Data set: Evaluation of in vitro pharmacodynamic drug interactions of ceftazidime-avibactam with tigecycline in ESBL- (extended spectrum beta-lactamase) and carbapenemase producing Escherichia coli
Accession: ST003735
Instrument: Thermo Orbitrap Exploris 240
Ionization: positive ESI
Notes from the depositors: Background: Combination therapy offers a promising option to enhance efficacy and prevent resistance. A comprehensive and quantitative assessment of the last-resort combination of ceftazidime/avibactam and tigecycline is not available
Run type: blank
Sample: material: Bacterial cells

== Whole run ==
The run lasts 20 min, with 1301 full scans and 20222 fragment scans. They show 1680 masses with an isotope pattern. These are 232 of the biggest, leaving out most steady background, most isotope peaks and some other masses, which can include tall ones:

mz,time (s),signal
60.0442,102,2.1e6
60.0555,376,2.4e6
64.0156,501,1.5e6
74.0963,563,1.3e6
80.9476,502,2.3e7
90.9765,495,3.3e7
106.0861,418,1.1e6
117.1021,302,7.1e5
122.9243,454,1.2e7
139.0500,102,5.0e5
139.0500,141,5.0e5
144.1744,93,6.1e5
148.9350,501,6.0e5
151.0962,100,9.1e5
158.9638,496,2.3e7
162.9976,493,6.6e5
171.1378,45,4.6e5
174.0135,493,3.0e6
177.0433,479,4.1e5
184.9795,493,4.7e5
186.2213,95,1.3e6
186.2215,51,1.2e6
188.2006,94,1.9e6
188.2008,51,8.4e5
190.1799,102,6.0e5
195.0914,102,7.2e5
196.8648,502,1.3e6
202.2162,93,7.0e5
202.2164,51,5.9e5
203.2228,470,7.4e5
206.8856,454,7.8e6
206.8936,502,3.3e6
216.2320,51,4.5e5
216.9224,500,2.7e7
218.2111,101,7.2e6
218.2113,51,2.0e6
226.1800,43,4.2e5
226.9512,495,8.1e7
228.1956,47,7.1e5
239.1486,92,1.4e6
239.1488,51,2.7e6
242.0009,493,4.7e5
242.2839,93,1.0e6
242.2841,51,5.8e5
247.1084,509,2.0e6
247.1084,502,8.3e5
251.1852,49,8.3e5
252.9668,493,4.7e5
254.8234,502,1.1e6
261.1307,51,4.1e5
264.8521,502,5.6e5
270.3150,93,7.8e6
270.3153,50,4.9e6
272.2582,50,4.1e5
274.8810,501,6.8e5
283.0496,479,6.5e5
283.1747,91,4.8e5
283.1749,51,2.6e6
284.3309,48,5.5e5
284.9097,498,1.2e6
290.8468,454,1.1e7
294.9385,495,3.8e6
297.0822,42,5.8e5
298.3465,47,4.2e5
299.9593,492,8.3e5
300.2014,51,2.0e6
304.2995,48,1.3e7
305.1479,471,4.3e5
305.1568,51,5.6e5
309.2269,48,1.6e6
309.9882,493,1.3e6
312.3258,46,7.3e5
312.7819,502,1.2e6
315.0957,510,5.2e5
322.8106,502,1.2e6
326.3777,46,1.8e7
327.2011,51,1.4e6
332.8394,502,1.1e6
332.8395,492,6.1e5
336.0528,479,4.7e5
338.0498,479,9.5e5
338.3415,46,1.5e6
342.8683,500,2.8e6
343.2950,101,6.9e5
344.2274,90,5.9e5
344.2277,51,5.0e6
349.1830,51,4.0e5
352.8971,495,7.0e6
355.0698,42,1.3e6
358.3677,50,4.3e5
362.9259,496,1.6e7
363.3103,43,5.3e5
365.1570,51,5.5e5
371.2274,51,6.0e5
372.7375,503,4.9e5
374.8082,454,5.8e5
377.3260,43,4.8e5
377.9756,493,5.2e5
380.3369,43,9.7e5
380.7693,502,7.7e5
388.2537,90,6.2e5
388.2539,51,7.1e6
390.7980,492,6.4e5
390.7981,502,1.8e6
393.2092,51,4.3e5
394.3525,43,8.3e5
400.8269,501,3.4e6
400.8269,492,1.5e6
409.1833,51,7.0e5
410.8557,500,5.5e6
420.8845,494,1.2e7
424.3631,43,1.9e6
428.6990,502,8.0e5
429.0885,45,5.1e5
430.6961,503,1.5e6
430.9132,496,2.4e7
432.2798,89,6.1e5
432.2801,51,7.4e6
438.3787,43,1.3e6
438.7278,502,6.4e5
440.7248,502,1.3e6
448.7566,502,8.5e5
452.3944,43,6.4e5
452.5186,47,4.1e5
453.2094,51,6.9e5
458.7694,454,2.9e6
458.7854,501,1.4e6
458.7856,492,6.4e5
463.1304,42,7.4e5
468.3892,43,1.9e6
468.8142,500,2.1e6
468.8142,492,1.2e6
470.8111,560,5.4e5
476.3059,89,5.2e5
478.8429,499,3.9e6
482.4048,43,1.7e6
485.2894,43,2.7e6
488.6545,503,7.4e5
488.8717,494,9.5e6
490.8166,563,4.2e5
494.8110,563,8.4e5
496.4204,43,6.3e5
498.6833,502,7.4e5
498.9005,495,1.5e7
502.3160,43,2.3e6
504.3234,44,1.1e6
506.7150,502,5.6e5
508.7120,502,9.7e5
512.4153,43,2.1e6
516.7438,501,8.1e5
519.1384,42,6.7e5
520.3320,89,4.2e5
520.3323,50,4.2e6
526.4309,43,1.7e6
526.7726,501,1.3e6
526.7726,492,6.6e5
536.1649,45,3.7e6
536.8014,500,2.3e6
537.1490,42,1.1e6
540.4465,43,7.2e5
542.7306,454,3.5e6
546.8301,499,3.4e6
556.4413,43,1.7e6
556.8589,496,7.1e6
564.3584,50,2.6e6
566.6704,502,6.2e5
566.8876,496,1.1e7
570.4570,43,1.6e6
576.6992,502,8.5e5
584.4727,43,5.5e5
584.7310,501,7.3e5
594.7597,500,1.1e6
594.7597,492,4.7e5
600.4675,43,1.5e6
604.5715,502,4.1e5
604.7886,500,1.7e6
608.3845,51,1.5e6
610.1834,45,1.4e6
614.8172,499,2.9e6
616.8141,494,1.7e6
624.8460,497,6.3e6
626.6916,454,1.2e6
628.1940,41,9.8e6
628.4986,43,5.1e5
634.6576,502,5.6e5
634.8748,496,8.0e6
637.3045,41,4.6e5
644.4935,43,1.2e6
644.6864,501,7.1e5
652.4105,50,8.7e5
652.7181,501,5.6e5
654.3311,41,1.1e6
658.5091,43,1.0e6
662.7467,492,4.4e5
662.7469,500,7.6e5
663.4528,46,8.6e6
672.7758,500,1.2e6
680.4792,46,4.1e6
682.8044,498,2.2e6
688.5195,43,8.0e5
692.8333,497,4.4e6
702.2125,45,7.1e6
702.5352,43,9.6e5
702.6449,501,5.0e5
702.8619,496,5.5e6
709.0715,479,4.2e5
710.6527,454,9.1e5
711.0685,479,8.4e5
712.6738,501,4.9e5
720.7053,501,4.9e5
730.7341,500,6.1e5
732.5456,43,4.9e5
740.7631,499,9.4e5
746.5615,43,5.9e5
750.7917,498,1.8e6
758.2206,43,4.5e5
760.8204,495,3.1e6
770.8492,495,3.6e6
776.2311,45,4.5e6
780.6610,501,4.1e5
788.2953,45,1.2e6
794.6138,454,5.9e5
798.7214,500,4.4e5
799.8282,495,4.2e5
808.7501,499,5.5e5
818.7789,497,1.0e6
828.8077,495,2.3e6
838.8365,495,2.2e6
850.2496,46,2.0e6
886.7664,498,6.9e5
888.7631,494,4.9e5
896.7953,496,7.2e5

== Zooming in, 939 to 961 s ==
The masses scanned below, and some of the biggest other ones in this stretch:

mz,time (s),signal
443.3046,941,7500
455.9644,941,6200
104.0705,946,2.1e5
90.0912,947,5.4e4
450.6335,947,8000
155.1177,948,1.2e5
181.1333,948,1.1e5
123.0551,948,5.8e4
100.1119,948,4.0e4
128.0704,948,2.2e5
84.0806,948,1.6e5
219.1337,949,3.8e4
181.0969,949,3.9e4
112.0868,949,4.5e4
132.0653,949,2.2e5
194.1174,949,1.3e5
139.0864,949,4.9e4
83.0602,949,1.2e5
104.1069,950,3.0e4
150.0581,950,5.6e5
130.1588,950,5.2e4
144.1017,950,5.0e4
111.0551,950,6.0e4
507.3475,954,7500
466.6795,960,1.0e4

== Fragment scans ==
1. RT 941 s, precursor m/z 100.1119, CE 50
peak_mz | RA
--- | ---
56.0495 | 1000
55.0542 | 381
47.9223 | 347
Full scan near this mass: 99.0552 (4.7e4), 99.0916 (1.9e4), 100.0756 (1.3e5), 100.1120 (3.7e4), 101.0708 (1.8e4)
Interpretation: C6H14N+; most likely C6H13N as [M+H]+. No structure assigned. The spectrum may be mixed.
Peak assignments:
- 55.0542 C4H7+ (loss of C2H7N)
- 56.0495 C3H6N+ (loss of C3H8)
Chance of each structure for C6H13N [M+H]+:
- 4-Methylpiperidine, CC1CCNCC1 (0.26)
- Hexamethyleneimine, C1CCCNCC1 (0.10)
- 1,2,3-trimethylcyclopropan-1-amine, CC1C(C)C1(C)N (0.08)
- 2-ethyl-3-methylcyclopropan-1-amine, CCC1C(C)C1N (0.06)
- 2-ethyl-2-methylcyclopropan-1-amine, CCC1(C)CC1N (0.03)
- other (0.47)

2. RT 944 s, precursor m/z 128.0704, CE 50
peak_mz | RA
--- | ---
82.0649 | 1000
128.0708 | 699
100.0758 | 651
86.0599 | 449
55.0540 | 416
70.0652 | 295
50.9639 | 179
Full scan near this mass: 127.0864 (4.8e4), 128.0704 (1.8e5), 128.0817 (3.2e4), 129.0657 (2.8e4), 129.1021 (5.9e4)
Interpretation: Ion formula C6H10NO2+; adduct and structure open.
Peak assignments:
- 55.0540 C4H7+ (loss of C2H3NO2)
- 70.0652 C4H8N+ (loss of C2H2O2)
- 82.0649 C5H8N+ (loss of CH2O2)
- 86.0599 C4H8NO+ (loss of C2H2O)
- 100.0758 C5H10NO+ (loss of CO)
- 128.0708 C6H10NO2+ (precursor)

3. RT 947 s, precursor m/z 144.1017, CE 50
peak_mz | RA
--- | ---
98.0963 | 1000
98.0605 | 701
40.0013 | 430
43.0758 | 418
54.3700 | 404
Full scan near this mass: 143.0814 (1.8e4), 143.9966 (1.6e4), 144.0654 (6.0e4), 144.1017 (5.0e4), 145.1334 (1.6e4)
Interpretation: Ion formula C7H14NO2+; adduct and structure open. The spectrum may be mixed.
Peak assignments:
- 98.0605 C5H8NO+ (loss of C2H6O)
- 98.0963 C6H12N+ (loss of CH2O2)

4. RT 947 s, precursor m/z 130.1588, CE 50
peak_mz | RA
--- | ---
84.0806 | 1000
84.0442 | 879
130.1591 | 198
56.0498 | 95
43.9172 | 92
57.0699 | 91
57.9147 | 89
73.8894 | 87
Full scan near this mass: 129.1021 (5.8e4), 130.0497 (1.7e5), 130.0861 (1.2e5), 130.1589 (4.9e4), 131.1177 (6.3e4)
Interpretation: Ion formula probably C8H20N+. The call may need more than this one scan. Some main peaks are unassigned, so the spectrum may be mixed. The spectrum may be mixed.

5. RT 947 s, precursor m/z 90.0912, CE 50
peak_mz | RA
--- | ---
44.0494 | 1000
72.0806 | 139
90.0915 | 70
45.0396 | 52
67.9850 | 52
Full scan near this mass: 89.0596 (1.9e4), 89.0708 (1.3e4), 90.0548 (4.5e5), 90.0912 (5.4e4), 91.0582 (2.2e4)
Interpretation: C4H12NO+; most likely C4H11NO as [M+H]+. No structure assigned. Class: Organonitrogen compounds.
Peak assignments:
- 44.0494 C2H6N+ (loss of C2H6O)
- 72.0806 C4H10N+ (loss of H2O)
- 90.0915 C4H12NO+ (precursor)
Chance of each structure for C4H11NO [M+H]+:
- Dimethylethanolamine, CN(C)CCO (0.30)
- 2-(ethylamino)ethanol, CCNCCO (0.03)
- other (0.67)

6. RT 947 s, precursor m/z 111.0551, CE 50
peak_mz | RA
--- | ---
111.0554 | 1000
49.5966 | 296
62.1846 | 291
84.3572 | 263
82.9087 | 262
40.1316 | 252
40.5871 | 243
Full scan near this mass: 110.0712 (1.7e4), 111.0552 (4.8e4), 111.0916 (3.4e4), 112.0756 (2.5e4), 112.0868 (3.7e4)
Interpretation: Ion formula C5H7N2O+; adduct and structure open. A better scan would help confirm this.

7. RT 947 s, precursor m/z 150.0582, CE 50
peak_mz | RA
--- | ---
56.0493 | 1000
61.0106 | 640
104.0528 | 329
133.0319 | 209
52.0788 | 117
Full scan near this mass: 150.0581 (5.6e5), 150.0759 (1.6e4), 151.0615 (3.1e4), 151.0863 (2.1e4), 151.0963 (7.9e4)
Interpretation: C5H12NO2S+; most likely C5H11NO2S as [M+H]+. No structure assigned.
Peak assignments:
- 56.0493 C3H6N+ (loss of C2H6O2S)
- 61.0106 C2H5S+ (loss of C3H7NO2)
- 104.0528 C4H10NS+ (loss of CH2O2)
- 133.0319 C5H9O2S+ (loss of NH3)
Chance of each structure for C5H11NO2S [M+H]+:
- Methionine, CSCCC(N)C(=O)O (0.32)
- other (0.68)

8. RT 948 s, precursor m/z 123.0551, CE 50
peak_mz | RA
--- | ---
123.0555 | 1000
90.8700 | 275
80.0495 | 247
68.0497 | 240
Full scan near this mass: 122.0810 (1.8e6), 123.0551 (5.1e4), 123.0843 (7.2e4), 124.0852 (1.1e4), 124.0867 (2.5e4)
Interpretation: C6H7N2O+; most likely C6H6N2O as [M+H]+. No structure assigned. The spectrum may be mixed.
Peak assignments:
- 68.0497 C4H6N+ (loss of C2HNO)
- 80.0495 C5H6N+ (loss of HNCO)
- 123.0555 C6H7N2O+ (precursor)
Chance of each structure for C6H6N2O [M+H]+:
- Nicotinamide, NC(=O)c1cccnc1 (0.26)
- other (0.74)

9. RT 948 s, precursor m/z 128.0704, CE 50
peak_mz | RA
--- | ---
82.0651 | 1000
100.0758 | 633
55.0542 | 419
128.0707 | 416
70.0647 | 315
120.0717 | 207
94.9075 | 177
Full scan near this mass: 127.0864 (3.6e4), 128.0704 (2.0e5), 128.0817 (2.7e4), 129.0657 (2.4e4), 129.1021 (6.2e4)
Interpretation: Ion formula C6H10NO2+; adduct and structure open.
Peak assignments:
- 55.0542 C4H7+ (loss of C2H3NO2)
- 70.0647 C4H8N+ (loss of C2H2O2)
- 82.0651 C5H8N+ (loss of CH2O2)
- 100.0758 C5H10NO+ (loss of CO)
- 128.0707 C6H10NO2+ (precursor)

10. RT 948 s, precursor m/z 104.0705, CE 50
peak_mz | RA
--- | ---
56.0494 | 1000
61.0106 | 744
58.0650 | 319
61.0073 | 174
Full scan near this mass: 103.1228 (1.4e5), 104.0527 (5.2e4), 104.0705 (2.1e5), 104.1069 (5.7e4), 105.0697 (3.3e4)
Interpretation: C4H10NO2+; most likely C4H9NO2 as [M+H]+. No structure assigned.
Peak assignments:
- 56.0494 C3H6N+ (loss of CH4O2)
- 58.0650 C3H8N+ (loss of CH2O2)
Chance of each structure for C4H9NO2 [M+H]+:
- 2-aminobutyric acid, CCC(N)C(=O)O (0.10)
- 4-hydroxymorpholine, ON1CCOCC1 (0.04)
- Dimethylglycine, CN(C)CC(=O)O (0.04)
- other (0.82)

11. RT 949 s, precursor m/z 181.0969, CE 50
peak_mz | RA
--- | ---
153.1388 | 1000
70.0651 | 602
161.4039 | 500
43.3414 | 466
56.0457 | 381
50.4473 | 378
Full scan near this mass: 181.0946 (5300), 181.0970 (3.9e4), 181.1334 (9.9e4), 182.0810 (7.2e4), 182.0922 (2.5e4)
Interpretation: Ion formula C9H13N2O2+; adduct and structure open. A better scan would help confirm this. Some main peaks are unassigned, so the spectrum may be mixed. The spectrum may be mixed.

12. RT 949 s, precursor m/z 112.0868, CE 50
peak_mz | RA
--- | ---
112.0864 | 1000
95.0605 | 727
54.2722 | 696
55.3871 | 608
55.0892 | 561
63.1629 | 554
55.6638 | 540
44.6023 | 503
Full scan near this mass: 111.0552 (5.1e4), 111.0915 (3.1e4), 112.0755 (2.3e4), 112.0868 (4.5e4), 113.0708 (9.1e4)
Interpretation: Ion formula C5H10N3+; adduct and structure open. A better scan would help confirm this. Some main peaks are unassigned, so the spectrum may be mixed.

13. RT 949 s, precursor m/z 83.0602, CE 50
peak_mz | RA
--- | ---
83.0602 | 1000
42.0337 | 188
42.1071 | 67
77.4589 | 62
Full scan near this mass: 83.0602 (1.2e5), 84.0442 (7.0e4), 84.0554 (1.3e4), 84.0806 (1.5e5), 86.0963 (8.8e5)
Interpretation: Ion formula C4H7N2+; adduct and structure open. Possibly formed in the source.
Peak assignments:
- 42.0337 C2H4N+ (loss of C2H3N)
- 83.0602 C4H7N2+ (precursor)

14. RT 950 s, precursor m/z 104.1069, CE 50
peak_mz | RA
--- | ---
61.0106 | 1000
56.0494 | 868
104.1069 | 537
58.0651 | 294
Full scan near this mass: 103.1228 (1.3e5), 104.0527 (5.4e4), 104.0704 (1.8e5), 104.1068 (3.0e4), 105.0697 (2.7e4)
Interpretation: Ion formula C5H14NO+; adduct and structure open. The spectrum may be mixed.
Peak assignments:
- 56.0494 C3H6N+
- 58.0651 C3H8N+ (loss of C2H6O)
- 104.1069 C5H14NO+ (precursor)

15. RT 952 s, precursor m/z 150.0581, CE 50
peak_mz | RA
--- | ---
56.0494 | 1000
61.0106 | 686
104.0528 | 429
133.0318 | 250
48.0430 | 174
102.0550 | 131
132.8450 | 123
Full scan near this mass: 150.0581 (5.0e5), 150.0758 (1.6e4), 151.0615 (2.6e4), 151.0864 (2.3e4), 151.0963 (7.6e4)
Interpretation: C5H11NO2S, seen as [M+H]+. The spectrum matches Methionine, CSCCC(N)C(=O)O (MSI level 2).
Peak assignments:
- 56.0494 C3H6N+ (loss of C2H6O2S)
- 61.0106 C2H5S+ (loss of C3H7NO2)
- 102.0550 C4H8NO2+ (loss of CH4S)
- 104.0528 C4H10NS+ (loss of CH2O2)
- 133.0318 C5H9O2S+ (loss of NH3)

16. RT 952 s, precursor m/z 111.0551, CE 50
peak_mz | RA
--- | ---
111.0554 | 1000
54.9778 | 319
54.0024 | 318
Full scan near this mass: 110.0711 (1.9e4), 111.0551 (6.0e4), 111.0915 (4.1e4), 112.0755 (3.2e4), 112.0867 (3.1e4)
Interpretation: Ion formula probably C5H7N2O+. A better scan would help confirm this.

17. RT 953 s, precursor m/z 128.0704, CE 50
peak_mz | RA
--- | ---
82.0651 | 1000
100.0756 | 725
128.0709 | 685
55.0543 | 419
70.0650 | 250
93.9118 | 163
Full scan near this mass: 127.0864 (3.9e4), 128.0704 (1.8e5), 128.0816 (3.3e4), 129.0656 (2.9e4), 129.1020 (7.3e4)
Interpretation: C6H10NO2+; most likely C6H9NO2 as [M+H]+. No structure assigned.
Peak assignments:
- 55.0543 C4H7+ (loss of C2H3NO2)
- 70.0650 C4H8N+ (loss of C2H2O2)
- 82.0651 C5H8N+ (loss of CH2O2)
- 100.0756 C5H10NO+ (loss of CO)
- 128.0709 C6H10NO2+ (precursor)

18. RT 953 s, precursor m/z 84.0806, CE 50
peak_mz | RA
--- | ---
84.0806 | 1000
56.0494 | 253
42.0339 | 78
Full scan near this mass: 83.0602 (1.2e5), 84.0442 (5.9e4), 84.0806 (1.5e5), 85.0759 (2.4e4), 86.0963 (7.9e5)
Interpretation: Ion formula C5H10N+; adduct and structure open. Possibly formed in the source.
Peak assignments:
- 42.0339 C2H4N+ (loss of C3H6)
- 56.0494 C3H6N+ (loss of C2H4)
- 84.0806 C5H10N+ (precursor)

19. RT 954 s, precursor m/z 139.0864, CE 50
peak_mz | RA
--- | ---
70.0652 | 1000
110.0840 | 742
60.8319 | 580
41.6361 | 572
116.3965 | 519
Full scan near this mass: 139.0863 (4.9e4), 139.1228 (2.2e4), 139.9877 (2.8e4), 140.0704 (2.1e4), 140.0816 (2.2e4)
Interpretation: C7H11N2O+; most likely C7H10N2O as [M+H]+. No structure assigned. A better scan would help confirm this. The spectrum may be mixed.
Peak assignments:
- 70.0652 C4H8N+ (loss of C3H3NO)
Chance of each structure for C7H10N2O [M+H]+:
- 3-imino-5,6,7,8-tetrahydropyrrolizin-1-ol, N=C1C=C(O)C2CCCN12 (0.07)
- 3-amino-5,6,7,7a-tetrahydro-1H-pyrrolizin-1-one, NC1=CC(=O)C2CCCN12 (0.06)
- other (0.87)

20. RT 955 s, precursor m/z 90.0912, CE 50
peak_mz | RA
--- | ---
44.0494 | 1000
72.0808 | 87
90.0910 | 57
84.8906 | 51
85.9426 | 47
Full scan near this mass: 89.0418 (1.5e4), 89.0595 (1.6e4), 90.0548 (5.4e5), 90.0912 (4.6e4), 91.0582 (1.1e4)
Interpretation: C4H12NO+; most likely C4H11NO as [M+H]+. No structure assigned. The spectrum may be mixed.
Peak assignments:
- 44.0494 C2H6N+ (loss of C2H6O)
- 72.0808 C4H10N+ (loss of H2O)
- 90.0910 C4H12NO+ (precursor)
Chance of each structure for C4H11NO [M+H]+:
- Dimethylethanolamine, CN(C)CCO (0.30)
- other (0.70)

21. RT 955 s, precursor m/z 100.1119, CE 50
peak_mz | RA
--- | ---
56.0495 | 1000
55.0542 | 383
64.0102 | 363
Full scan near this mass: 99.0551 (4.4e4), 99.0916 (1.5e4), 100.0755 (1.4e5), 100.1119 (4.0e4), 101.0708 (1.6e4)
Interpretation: C6H14N+; most likely C6H13N as [M+H]+. No structure assigned. The spectrum may be mixed.
Peak assignments:
- 55.0542 C4H7+ (loss of C2H7N)
- 56.0495 C3H6N+ (loss of C3H8)
Chance of each structure for C6H13N [M+H]+:
- 4-Methylpiperidine, CC1CCNCC1 (0.26)
- Hexamethyleneimine, C1CCCNCC1 (0.10)
- 1,2,3-trimethylcyclopropan-1-amine, CC1C(C)C1(C)N (0.06)
- 2-ethyl-3-methylcyclopropan-1-amine, CCC1C(C)C1N (0.06)
- other (0.52)

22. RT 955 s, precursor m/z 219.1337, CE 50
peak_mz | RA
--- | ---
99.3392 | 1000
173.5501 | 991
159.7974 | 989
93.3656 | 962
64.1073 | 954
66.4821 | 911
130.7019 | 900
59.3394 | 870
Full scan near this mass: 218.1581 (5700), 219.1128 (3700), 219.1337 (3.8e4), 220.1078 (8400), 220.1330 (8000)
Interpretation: Ion formula C9H19N2O4+; adduct and structure open. A better scan would help confirm this. Some main peaks are unassigned, so the spectrum may be mixed.

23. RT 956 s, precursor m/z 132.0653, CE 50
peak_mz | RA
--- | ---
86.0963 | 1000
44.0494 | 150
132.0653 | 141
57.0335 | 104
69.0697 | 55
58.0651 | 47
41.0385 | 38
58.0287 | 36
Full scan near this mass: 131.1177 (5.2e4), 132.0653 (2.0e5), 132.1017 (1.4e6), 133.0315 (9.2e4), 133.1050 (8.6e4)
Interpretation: Ion formula C5H10NO3+; adduct and structure open. Some main peaks are unassigned, so the spectrum may be mixed. The spectrum may be mixed.

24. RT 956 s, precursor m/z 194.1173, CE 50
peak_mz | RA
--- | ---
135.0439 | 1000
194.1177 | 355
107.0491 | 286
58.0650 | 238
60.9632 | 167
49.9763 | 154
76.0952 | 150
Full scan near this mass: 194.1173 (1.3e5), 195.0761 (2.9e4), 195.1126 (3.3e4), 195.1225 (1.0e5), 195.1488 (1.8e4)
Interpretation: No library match. Formula: undetermined. Neutral losses: C3H9N to 135.0439.

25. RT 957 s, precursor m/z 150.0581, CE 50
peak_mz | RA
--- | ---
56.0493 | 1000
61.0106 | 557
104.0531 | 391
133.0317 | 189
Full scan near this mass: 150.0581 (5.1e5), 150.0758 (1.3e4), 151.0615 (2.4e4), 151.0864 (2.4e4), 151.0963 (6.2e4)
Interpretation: Methionine, CSCCC(N)C(=O)O; C5H11NO2S, [M+H]+. No standard was run.
Peak assignments:
- 56.0493 C3H6N+ (loss of C2H6O2S)
- 61.0106 C2H5S+ (loss of C3H7NO2)
- 104.0531 C4H10NS+ (loss of CH2O2)
- 133.0317 C5H9O2S+ (loss of NH3)
Chance of each structure for C5H11NO2S [M+H]+:
- Methionine, CSCCC(N)C(=O)O (0.91)
- other (0.09)

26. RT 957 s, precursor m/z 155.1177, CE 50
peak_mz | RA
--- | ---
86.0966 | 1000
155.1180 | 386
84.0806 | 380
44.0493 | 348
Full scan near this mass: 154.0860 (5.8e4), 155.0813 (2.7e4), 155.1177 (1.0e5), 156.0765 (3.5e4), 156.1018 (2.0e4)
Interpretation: Ion formula C8H15N2O+; adduct and structure open.
Peak assignments:
- 44.0493 C2H6N+
- 84.0806 C5H10N+ (loss of C3H5NO)
- 86.0966 C5H12N+ (loss of C3H3NO)
- 155.1180 C8H15N2O+ (precursor)

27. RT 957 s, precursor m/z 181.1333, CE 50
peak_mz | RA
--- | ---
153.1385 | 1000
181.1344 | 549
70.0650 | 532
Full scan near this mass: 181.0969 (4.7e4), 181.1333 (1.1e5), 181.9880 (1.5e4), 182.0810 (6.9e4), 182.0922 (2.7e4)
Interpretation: Ion formula C10H17N2O+; adduct and structure open. A better scan would help confirm this.
Peak assignments:
- 70.0650 C4H8N+
- 153.1385 C9H17N2+ (loss of CO)
- 181.1344 C10H17N2O+ (precursor)

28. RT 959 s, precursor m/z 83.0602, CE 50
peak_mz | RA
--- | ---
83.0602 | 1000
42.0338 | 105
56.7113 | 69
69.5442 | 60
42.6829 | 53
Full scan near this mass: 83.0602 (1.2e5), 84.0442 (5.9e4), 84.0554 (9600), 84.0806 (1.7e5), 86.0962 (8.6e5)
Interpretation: Ion formula probably C4H7N2+. Possibly formed in the source.

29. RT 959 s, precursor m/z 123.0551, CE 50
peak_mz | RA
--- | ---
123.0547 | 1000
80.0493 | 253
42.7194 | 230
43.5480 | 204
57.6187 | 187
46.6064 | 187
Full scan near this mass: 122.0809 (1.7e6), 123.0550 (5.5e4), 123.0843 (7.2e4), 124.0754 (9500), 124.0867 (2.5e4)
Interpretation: Ion formula C6H7N2O+; adduct and structure open. A better scan would help confirm this. The spectrum may be mixed.

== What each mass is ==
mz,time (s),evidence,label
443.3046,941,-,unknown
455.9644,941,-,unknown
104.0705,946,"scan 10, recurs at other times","probably C4H9NO2 [M+H]+ (perhaps background, or a peak's tail)"
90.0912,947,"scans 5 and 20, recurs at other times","probably C4H11NO [M+H]+ (perhaps background, or a peak's tail)"
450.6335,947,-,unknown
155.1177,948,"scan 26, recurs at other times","C8H15N2O+ (perhaps background, or a peak's tail)"
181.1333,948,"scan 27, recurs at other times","probably C10H17N2O+ (perhaps background, or a peak's tail)"
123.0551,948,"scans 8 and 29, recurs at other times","probably C6H6N2O [M+H]+ (the spectrum may be mixed) (perhaps background, or a peak's tail)"
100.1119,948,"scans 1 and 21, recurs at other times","probably C6H13N [M+H]+ (the spectrum may be mixed) (perhaps background, or a peak's tail)"
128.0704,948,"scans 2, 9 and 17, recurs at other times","probably C6H9NO2 [M+H]+ (perhaps background, or a peak's tail)"
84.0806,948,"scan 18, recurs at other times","C5H10N+ (perhaps background, or a peak's tail)"
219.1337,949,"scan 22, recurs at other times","probably C9H19N2O4+ (the spectrum may be mixed) (perhaps background, or a peak's tail)"
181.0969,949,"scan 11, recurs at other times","probably C9H13N2O2+ (the spectrum may be mixed) (perhaps background, or a peak's tail)"
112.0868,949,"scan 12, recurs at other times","probably C5H10N3+ (the spectrum may be mixed) (perhaps background, or a peak's tail)"
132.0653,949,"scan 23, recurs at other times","probably C5H10NO3+ (the spectrum may be mixed) (perhaps background, or a peak's tail)"
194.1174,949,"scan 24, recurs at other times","unknown (perhaps background, or a peak's tail)"
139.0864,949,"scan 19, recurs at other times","probably C7H10N2O [M+H]+ (the spectrum may be mixed) (perhaps background, or a peak's tail)"
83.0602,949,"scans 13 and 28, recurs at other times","probably C4H7N2+ (perhaps background, or a peak's tail)"
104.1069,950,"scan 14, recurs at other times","C5H14NO+ (the spectrum may be mixed) (perhaps background, or a peak's tail)"
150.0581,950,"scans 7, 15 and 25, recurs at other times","putatively Methionine, C5H11NO2S [M+H]+ (perhaps background, or a peak's tail)"
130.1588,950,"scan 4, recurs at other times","tentatively C8H20N+ (the spectrum may be mixed) (perhaps background, or a peak's tail)"
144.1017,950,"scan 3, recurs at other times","C7H14NO2+ (the spectrum may be mixed) (perhaps background, or a peak's tail)"
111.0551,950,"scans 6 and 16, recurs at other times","probably C5H7N2O+ (perhaps background, or a peak's tail)"
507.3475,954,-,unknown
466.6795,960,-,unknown